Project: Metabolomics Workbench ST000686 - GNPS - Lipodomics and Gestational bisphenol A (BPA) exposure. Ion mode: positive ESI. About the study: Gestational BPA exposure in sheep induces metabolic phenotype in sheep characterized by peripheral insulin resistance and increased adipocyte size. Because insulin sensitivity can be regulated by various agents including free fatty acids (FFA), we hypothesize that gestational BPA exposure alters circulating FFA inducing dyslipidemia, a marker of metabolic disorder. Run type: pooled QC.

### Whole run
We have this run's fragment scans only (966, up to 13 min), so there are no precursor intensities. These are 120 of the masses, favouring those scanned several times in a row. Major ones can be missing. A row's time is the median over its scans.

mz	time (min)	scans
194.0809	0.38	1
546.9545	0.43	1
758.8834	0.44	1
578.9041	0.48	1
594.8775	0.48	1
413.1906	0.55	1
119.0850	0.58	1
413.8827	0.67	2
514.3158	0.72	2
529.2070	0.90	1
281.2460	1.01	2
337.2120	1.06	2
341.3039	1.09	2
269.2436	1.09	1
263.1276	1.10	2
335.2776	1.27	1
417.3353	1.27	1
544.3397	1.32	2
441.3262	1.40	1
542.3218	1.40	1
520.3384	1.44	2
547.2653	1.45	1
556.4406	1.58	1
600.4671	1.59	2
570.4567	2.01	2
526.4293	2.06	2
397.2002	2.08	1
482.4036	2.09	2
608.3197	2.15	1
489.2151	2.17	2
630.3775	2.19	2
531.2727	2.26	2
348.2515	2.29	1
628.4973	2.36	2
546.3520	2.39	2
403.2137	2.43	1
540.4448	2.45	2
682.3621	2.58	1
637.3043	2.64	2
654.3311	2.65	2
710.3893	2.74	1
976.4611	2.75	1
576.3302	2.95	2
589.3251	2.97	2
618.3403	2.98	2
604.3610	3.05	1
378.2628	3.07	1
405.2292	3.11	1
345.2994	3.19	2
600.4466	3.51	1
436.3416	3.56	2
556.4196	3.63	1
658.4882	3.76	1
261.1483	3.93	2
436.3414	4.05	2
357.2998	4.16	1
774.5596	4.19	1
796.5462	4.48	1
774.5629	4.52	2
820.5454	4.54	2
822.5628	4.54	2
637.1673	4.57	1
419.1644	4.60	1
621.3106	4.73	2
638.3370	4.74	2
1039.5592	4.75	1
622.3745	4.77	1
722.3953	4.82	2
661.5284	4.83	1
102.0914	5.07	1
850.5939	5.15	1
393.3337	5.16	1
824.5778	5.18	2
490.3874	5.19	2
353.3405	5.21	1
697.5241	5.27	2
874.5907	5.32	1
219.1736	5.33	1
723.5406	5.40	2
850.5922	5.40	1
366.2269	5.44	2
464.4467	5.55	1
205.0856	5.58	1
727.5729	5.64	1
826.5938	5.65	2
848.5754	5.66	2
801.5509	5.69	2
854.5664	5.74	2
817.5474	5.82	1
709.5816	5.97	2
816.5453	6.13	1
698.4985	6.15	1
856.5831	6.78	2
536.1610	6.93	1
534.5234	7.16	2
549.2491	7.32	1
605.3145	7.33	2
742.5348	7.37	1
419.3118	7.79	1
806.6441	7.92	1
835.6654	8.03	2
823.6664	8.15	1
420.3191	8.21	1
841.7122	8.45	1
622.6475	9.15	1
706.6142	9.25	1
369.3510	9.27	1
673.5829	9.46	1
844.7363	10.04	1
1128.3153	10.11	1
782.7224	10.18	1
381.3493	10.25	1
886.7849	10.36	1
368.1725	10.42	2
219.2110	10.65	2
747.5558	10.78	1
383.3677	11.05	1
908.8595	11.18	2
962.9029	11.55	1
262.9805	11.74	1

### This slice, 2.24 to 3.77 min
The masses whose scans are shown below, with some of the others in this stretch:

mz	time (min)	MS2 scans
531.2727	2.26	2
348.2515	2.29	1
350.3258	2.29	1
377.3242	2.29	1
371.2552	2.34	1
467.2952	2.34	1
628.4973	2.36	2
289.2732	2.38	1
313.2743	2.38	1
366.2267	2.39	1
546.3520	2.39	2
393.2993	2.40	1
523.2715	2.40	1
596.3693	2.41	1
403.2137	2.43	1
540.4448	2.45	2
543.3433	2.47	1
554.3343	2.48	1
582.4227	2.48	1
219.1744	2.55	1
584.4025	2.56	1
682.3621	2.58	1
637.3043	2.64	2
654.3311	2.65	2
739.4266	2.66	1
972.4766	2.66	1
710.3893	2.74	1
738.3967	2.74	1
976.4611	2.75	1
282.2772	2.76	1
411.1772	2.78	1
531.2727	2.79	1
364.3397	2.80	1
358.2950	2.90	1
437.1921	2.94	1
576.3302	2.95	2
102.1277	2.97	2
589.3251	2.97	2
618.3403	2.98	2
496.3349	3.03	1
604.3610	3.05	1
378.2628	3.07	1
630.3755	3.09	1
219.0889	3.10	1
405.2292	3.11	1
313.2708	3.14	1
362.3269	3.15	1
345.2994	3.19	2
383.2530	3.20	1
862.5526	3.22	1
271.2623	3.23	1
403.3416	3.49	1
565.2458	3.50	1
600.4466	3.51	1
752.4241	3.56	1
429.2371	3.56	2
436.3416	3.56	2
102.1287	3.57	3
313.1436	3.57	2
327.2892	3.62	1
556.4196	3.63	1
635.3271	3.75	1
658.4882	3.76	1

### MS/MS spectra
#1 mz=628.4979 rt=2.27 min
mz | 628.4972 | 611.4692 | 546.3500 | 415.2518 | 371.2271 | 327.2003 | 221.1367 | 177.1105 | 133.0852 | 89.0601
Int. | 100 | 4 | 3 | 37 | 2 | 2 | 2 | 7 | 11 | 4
Ion C32H70NO10+, likely [M+NH4]+ of C32H66O10; structure open. Estimated probability 0.84.
Structure candidates for C32H66O10 [M+NH4]+, most likely first:
  CCCCCCCCCCCCCCOCCOCCOCCOCCOCCOCCOCCOCCOCCO (0.44)
  CCCCCCCCCCCCC(C)OCCOCCOCCOCCOCCOCCOCCOCCOCCO (in silico) (0.03)
  not listed (0.53)
Peak formulas, by exact mass:
  628.4972: precursor
  611.4692: C32H67O10+ loss of NH3
  415.2518: C18H39O10+
  371.2271: C16H35O9+
  327.2003: C14H31O8+
  221.1367: C10H21O5+
  177.1105: C8H17O4+
  133.0852: C6H13O3+
  89.0601: C4H9O2+

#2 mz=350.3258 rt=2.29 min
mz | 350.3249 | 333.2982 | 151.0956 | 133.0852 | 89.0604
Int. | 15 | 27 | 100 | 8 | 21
Tentatively 2-[2-(2-tridecoxyethoxy)ethoxy]ethanol, CCCCCCCCCCCCCOCCOCCOCCO or a related isomer (C19H40O4, [M+NH4]+). Estimated probability 0.51.
Peak formulas, by exact mass:
  350.3249: precursor
  333.2982: C19H41O4+ loss of NH3
  151.0956: C6H15O4+ loss of C13H29N

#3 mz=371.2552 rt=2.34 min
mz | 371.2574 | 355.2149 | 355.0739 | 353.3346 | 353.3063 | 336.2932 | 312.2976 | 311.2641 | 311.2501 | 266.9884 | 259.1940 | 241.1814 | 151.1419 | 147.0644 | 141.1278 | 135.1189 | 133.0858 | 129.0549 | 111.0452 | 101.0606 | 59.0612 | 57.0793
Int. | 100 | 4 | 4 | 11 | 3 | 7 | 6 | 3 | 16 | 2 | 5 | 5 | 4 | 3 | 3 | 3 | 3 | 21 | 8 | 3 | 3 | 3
Elutes with scan 2, and together they fit one molecule, C19H40O4, as [M+NH4]+ there and [M+K]+ here. Without that clue: Ion formula probably C24H35O3+. The call may need more than this one scan.

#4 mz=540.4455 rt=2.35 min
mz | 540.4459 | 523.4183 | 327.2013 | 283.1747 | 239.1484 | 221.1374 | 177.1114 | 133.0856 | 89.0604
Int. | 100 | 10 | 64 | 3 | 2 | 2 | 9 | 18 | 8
Ion C28H62NO8+, likely [M+NH4]+ of C28H58O8; structure open. Estimated probability 0.87.
Structure candidates for C28H58O8 [M+NH4]+, most likely first:
  CCCCCCCCCCCCCCOCCOCCOCCOCCOCCOCCOCCO (0.26)
  CCCCCCCCCCCCC(C)OCCOCCOCCOCCOCCOCCOCCO (in silico) (0.06)
  not listed (0.68)
Peak formulas, by exact mass:
  540.4459: precursor
  523.4183: C28H59O8+ loss of NH3
  327.2013: C14H31O8+
  283.1747: C12H27O7+

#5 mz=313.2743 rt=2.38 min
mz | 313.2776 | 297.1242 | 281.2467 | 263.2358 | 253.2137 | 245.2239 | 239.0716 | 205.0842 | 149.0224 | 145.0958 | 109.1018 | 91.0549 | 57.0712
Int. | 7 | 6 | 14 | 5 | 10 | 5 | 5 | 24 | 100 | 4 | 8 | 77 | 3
Mass differences fit CH4O to 281.2467. Low-mass fragments fit 109.1018 C8H13+. No formula scored well. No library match.

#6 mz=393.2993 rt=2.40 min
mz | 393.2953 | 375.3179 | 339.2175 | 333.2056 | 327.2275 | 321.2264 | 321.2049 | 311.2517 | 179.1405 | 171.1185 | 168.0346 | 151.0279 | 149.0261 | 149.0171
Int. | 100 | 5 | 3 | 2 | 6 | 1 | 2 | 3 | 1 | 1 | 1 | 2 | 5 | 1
Composition C22H42NaO4+; not identified further. This ion alone may not settle the call.

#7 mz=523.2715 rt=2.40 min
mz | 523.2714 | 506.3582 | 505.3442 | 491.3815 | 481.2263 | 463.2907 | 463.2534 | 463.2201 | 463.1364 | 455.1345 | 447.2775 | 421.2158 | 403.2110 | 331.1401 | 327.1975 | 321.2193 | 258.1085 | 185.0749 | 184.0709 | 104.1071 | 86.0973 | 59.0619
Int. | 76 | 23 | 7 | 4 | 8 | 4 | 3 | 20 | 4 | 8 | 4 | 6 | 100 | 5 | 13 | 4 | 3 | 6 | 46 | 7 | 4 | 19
Low-mass fragments fit 104.1071 C5H14NO+, 59.0619 C2H7N2+. No formula scored well. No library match.

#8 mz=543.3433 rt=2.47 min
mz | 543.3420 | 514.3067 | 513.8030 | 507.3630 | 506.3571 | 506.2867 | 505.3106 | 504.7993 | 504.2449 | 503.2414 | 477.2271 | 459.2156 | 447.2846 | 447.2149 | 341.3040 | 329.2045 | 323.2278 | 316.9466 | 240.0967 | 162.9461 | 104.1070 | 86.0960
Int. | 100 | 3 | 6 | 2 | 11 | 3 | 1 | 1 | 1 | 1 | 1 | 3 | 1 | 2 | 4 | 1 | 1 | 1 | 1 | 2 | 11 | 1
Low-mass fragments fit 104.1070 C5H14NO+, 86.0960 C5H12N+. No formula scored well. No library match.

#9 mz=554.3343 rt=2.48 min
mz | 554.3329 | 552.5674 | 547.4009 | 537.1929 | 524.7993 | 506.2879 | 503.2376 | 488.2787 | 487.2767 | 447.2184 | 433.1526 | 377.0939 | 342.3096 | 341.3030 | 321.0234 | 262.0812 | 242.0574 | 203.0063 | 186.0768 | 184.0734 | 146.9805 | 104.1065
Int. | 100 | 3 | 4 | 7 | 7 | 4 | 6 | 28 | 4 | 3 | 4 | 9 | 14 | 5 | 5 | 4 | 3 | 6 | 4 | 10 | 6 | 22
Low-mass fragments fit 104.1065 C5H14NO+. No formula scored well. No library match.

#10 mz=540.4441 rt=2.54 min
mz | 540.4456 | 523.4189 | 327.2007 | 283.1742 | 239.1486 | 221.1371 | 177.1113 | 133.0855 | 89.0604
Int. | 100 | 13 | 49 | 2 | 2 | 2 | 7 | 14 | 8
Ion C28H62NO8+, likely [M+NH4]+ of C28H58O8; structure open. Estimated probability 0.87.
Structure candidates for C28H58O8 [M+NH4]+, most likely first:
  CCCCCCCCCCCCCCOCCOCCOCCOCCOCCOCCOCCO (0.26)
  CCCCCCCCCCCCC(C)OCCOCCOCCOCCOCCOCCOCCO (in silico) (0.06)
  not listed (0.68)
Peak formulas, by exact mass:
  540.4456: precursor
  523.4189: C28H59O8+ loss of NH3
  327.2007: C14H31O8+
  283.1742: C12H27O7+

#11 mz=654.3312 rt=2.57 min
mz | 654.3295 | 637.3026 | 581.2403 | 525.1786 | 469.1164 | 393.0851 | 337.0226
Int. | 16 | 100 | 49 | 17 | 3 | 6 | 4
[M+NH4]+ of C33H50O8P2; best candidate, uncertain: CC(C)(C)c1ccc(OP2(=O)OCC3(CO2)COP(=O)(Oc2ccc(C(C)(C)C)cc2C(C)(C)C)OC3)c(C(C)(C)C)c1. Estimated probability 0.63.
Structure candidates for C33H50O8P2 [M+NH4]+, most likely first:
  CC(C)(C)c1ccc(OP2(=O)OCC3(CO2)COP(=O)(Oc2ccc(C(C)(C)C)cc2C(C)(C)C)OC3)c(C(C)(C)C)c1 (0.63)
  not listed (0.37)
Peak formulas, by exact mass:
  654.3295: precursor
  637.3026: C33H51O8P2+ loss of NH3
  581.2403: C29H43O8P2+ loss of C4H11N
  525.1786: C25H35O8P2+ loss of C8H19N
  393.0851: C15H23O8P2+

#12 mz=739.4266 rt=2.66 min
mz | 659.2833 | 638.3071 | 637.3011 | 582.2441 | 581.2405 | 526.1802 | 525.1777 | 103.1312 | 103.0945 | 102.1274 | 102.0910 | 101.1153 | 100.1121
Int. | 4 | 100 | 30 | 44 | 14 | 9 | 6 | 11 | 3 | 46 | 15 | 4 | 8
Low-mass fragments fit 102.1274 C6H16N+, 100.1121 C6H14N+. No formula scored well. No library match.

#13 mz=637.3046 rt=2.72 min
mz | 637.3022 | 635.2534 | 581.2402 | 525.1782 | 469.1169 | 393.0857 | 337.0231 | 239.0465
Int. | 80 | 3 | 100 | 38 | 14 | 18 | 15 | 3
Elutes with scan 11, and together they fit one molecule, C33H50O8P2, as [M+NH4]+ there and [M+H]+ here. So this ion is probably C33H51O8P2+.
Peak formulas, by exact mass:
  637.3022: precursor
  581.2402: C29H43O8P2+ loss of C4H8
  525.1782: C25H35O8P2+ loss of C8H16
  469.1169: C21H27O8P2+ loss of C12H24
  393.0857: C15H23O8P2+

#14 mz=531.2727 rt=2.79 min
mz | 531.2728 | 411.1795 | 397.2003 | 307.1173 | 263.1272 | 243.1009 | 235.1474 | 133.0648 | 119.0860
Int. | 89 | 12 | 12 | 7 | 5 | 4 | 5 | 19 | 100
Tentative formulas, best first: C33H39O6+ 0.13; C26H44O9P+ 0.12. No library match.

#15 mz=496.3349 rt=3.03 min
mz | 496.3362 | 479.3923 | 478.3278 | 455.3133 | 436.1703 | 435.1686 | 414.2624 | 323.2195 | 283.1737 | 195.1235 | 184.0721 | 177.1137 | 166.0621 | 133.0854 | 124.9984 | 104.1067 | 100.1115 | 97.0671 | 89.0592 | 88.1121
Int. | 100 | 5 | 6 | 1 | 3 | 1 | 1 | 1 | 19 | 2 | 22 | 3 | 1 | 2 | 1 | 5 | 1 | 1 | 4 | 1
Composition C24H51NO7P+; not identified further. Estimated probability 1.00.
Peak formulas, by exact mass:
  496.3362: precursor
  478.3278: C24H49NO6P+ loss of H2O
  455.3133: C22H48O7P+ loss of C2H3N
  414.2624: C18H41NO7P+ loss of C6H10
  184.0721: C5H15NO4P+
  166.0621: C5H13NO3P+
  104.1067: C5H14NO+
  100.1115: C6H14N+
  88.1121: C5H14N+

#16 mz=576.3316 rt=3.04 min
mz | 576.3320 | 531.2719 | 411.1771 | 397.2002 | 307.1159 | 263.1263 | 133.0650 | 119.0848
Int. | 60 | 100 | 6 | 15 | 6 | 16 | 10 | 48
Mass differences fit C2H7N to 531.2719. Tentative formulas, best first: C35H46NO6+ 0.30; C28H51NO9P+ 0.16. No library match.

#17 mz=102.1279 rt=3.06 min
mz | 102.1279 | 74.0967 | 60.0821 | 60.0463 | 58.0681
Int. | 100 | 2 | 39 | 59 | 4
Ion formula probably C6H16N+.

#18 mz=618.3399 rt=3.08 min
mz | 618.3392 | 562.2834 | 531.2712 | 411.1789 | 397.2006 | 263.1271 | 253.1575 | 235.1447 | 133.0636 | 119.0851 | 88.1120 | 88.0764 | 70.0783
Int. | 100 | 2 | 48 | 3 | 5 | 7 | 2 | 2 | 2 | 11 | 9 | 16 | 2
Low-mass fragments fit 88.1120 C5H14N+, 88.0764 C4H10NO+. Tentative formulas, best first: C30H53NO10P+ 0.26; C37H48NO7+ 0.15. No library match.

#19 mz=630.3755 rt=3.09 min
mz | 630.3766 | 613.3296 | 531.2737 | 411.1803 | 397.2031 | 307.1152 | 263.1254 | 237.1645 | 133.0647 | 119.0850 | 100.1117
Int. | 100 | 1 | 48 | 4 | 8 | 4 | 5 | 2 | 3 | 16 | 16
Low-mass fragments fit 100.1117 C6H14N+. Tentative formulas, best first: C32H57NO9P+ 0.12. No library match.

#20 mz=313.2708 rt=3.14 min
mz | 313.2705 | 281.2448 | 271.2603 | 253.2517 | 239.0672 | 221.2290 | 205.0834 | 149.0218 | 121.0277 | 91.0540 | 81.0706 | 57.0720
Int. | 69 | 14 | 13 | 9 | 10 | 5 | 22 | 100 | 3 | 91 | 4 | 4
Mass differences fit CH4O to 281.2448, C2H2O to 271.2603. No formula scored well. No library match.

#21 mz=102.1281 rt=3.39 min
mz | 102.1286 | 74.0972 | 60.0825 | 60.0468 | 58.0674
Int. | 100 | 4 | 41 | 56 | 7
Ion formula probably C6H16N+.

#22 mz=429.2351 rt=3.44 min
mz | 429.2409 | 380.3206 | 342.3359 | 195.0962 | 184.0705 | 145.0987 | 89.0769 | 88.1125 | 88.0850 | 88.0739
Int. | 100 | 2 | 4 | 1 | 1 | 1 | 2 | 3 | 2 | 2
Low-mass fragments fit 88.1125 C5H14N+, 88.0850 C3H10N3+, 88.0739 C4H10NO+. No formula scored well. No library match.

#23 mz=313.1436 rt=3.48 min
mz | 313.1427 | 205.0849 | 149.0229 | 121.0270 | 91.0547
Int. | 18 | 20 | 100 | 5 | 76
[M+H]+ of C19H20O4; probably Benzyl butyl phthalate, CCCCOC(=O)c1ccccc1C(=O)OCc1ccccc1 or a near isomer. Estimated probability 0.81.
Structure candidates for C19H20O4 [M+H]+, most likely first:
  Benzyl butyl phthalate, CCCCOC(=O)c1ccccc1C(=O)OCc1ccccc1 (0.48)
  not listed (0.52)
Peak formulas, by exact mass:
  313.1427: precursor
  205.0849: C12H13O3+ loss of C7H8O
  149.0229: C8H5O3+ loss of C11H16O
  121.0270: C7H5O2+ loss of C12H16O2
  91.0547: C7H7+

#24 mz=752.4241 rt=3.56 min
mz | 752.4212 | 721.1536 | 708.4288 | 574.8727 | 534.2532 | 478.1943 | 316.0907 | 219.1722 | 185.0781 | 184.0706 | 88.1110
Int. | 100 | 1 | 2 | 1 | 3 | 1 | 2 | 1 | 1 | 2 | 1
Mass differences fit CO2 to 708.4288. Low-mass fragments fit 88.1110 C5H14N+. No formula scored well. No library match.

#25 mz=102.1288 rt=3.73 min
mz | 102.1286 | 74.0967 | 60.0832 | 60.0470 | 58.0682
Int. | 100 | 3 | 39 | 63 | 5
Ion formula probably C6H16N+.

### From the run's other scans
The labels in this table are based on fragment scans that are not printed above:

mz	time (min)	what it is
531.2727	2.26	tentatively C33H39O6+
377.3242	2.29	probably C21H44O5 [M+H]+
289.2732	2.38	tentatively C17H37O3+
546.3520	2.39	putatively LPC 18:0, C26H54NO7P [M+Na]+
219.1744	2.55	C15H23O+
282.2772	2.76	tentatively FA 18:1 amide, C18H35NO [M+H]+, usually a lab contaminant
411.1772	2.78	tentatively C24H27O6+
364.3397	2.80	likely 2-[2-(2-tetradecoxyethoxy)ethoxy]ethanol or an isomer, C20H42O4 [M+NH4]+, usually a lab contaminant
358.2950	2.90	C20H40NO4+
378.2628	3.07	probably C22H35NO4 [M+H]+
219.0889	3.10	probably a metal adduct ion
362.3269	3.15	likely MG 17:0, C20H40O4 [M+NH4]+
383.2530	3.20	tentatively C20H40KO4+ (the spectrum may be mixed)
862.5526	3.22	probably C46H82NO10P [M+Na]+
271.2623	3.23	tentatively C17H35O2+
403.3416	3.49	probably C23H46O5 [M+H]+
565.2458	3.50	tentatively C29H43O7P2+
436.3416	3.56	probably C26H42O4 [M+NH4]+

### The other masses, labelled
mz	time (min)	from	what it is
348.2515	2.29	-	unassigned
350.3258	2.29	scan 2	tentatively 2-[2-(2-tridecoxyethoxy)ethoxy]ethanol or an isomer, C19H40O4 [M+NH4]+, usually a lab contaminant
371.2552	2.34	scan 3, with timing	tentatively C24H35O3+, though it may just be [M+K]+ of the molecule that gives 350.3258 (tentatively 2-[2-(2-tridecoxyethoxy)ethoxy]ethanol or an isomer), usually a lab contaminant
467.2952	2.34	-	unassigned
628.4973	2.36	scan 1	probably C32H66O10 [M+NH4]+
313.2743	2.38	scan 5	unassigned
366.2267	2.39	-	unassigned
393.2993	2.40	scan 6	probably C22H42NaO4+
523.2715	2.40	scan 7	unassigned
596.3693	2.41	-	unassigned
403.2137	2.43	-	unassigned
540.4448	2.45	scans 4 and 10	probably C28H58O8 [M+NH4]+
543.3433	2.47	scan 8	unassigned
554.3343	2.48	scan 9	unassigned
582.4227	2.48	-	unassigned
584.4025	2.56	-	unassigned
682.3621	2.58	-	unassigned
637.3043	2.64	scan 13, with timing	probably [M+H]+ of the molecule that gives 654.3311 (C33H50O8P2), usually a lab contaminant
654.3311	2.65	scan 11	tentatively CC(C)(C)c1ccc(OP2(=O)OCC3(CO2)COP(=O)(Oc2ccc(C(C)(C)C)cc2C(C)(C)C)OC3)c(C(C)(C)C)c1, C33H50O8P2 [M+NH4]+, usually a lab contaminant
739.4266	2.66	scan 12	unassigned
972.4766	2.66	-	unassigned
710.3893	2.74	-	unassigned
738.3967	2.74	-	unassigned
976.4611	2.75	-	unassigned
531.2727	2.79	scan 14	unassigned
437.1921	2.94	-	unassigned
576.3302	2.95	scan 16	unassigned
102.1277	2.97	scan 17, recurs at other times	tentatively C6H16N+ (perhaps background, or a peak's tail)
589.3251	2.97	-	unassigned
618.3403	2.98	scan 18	unassigned
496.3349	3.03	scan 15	C24H51NO7P+
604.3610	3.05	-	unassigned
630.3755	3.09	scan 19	unassigned
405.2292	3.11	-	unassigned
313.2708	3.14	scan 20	unassigned
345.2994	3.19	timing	probably [M+H]+ of the molecule that gives 362.3269 (likely MG 17:0)
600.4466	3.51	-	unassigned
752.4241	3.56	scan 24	unassigned
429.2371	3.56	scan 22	unassigned
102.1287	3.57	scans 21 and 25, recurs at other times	tentatively C6H16N+ (perhaps background, or a peak's tail)
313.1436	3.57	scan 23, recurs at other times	likely Benzyl butyl phthalate or an isomer, C19H20O4 [M+H]+, usually a lab contaminant (perhaps background, or a peak's tail)
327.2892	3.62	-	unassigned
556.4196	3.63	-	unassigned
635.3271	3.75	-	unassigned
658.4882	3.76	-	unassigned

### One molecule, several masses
- At 2.65 min, 2 masses probably come from one molecule, tentatively CC(C)(C)c1ccc(OP2(=O)OCC3(CO2)COP(=O)(Oc2ccc(C(C)(C)C)cc2C(C)(C)C)OC3)c(C(C)(C)C)c1 (C33H50O8P2), usually a lab contaminant: 654.3311 [M+NH4]+ and 637.3043 [M+H]+.
- At 3.15 min, 2 masses probably come from one molecule, likely MG 17:0 (C20H40O4): 362.3269 [M+NH4]+ and 345.2994 [M+H]+.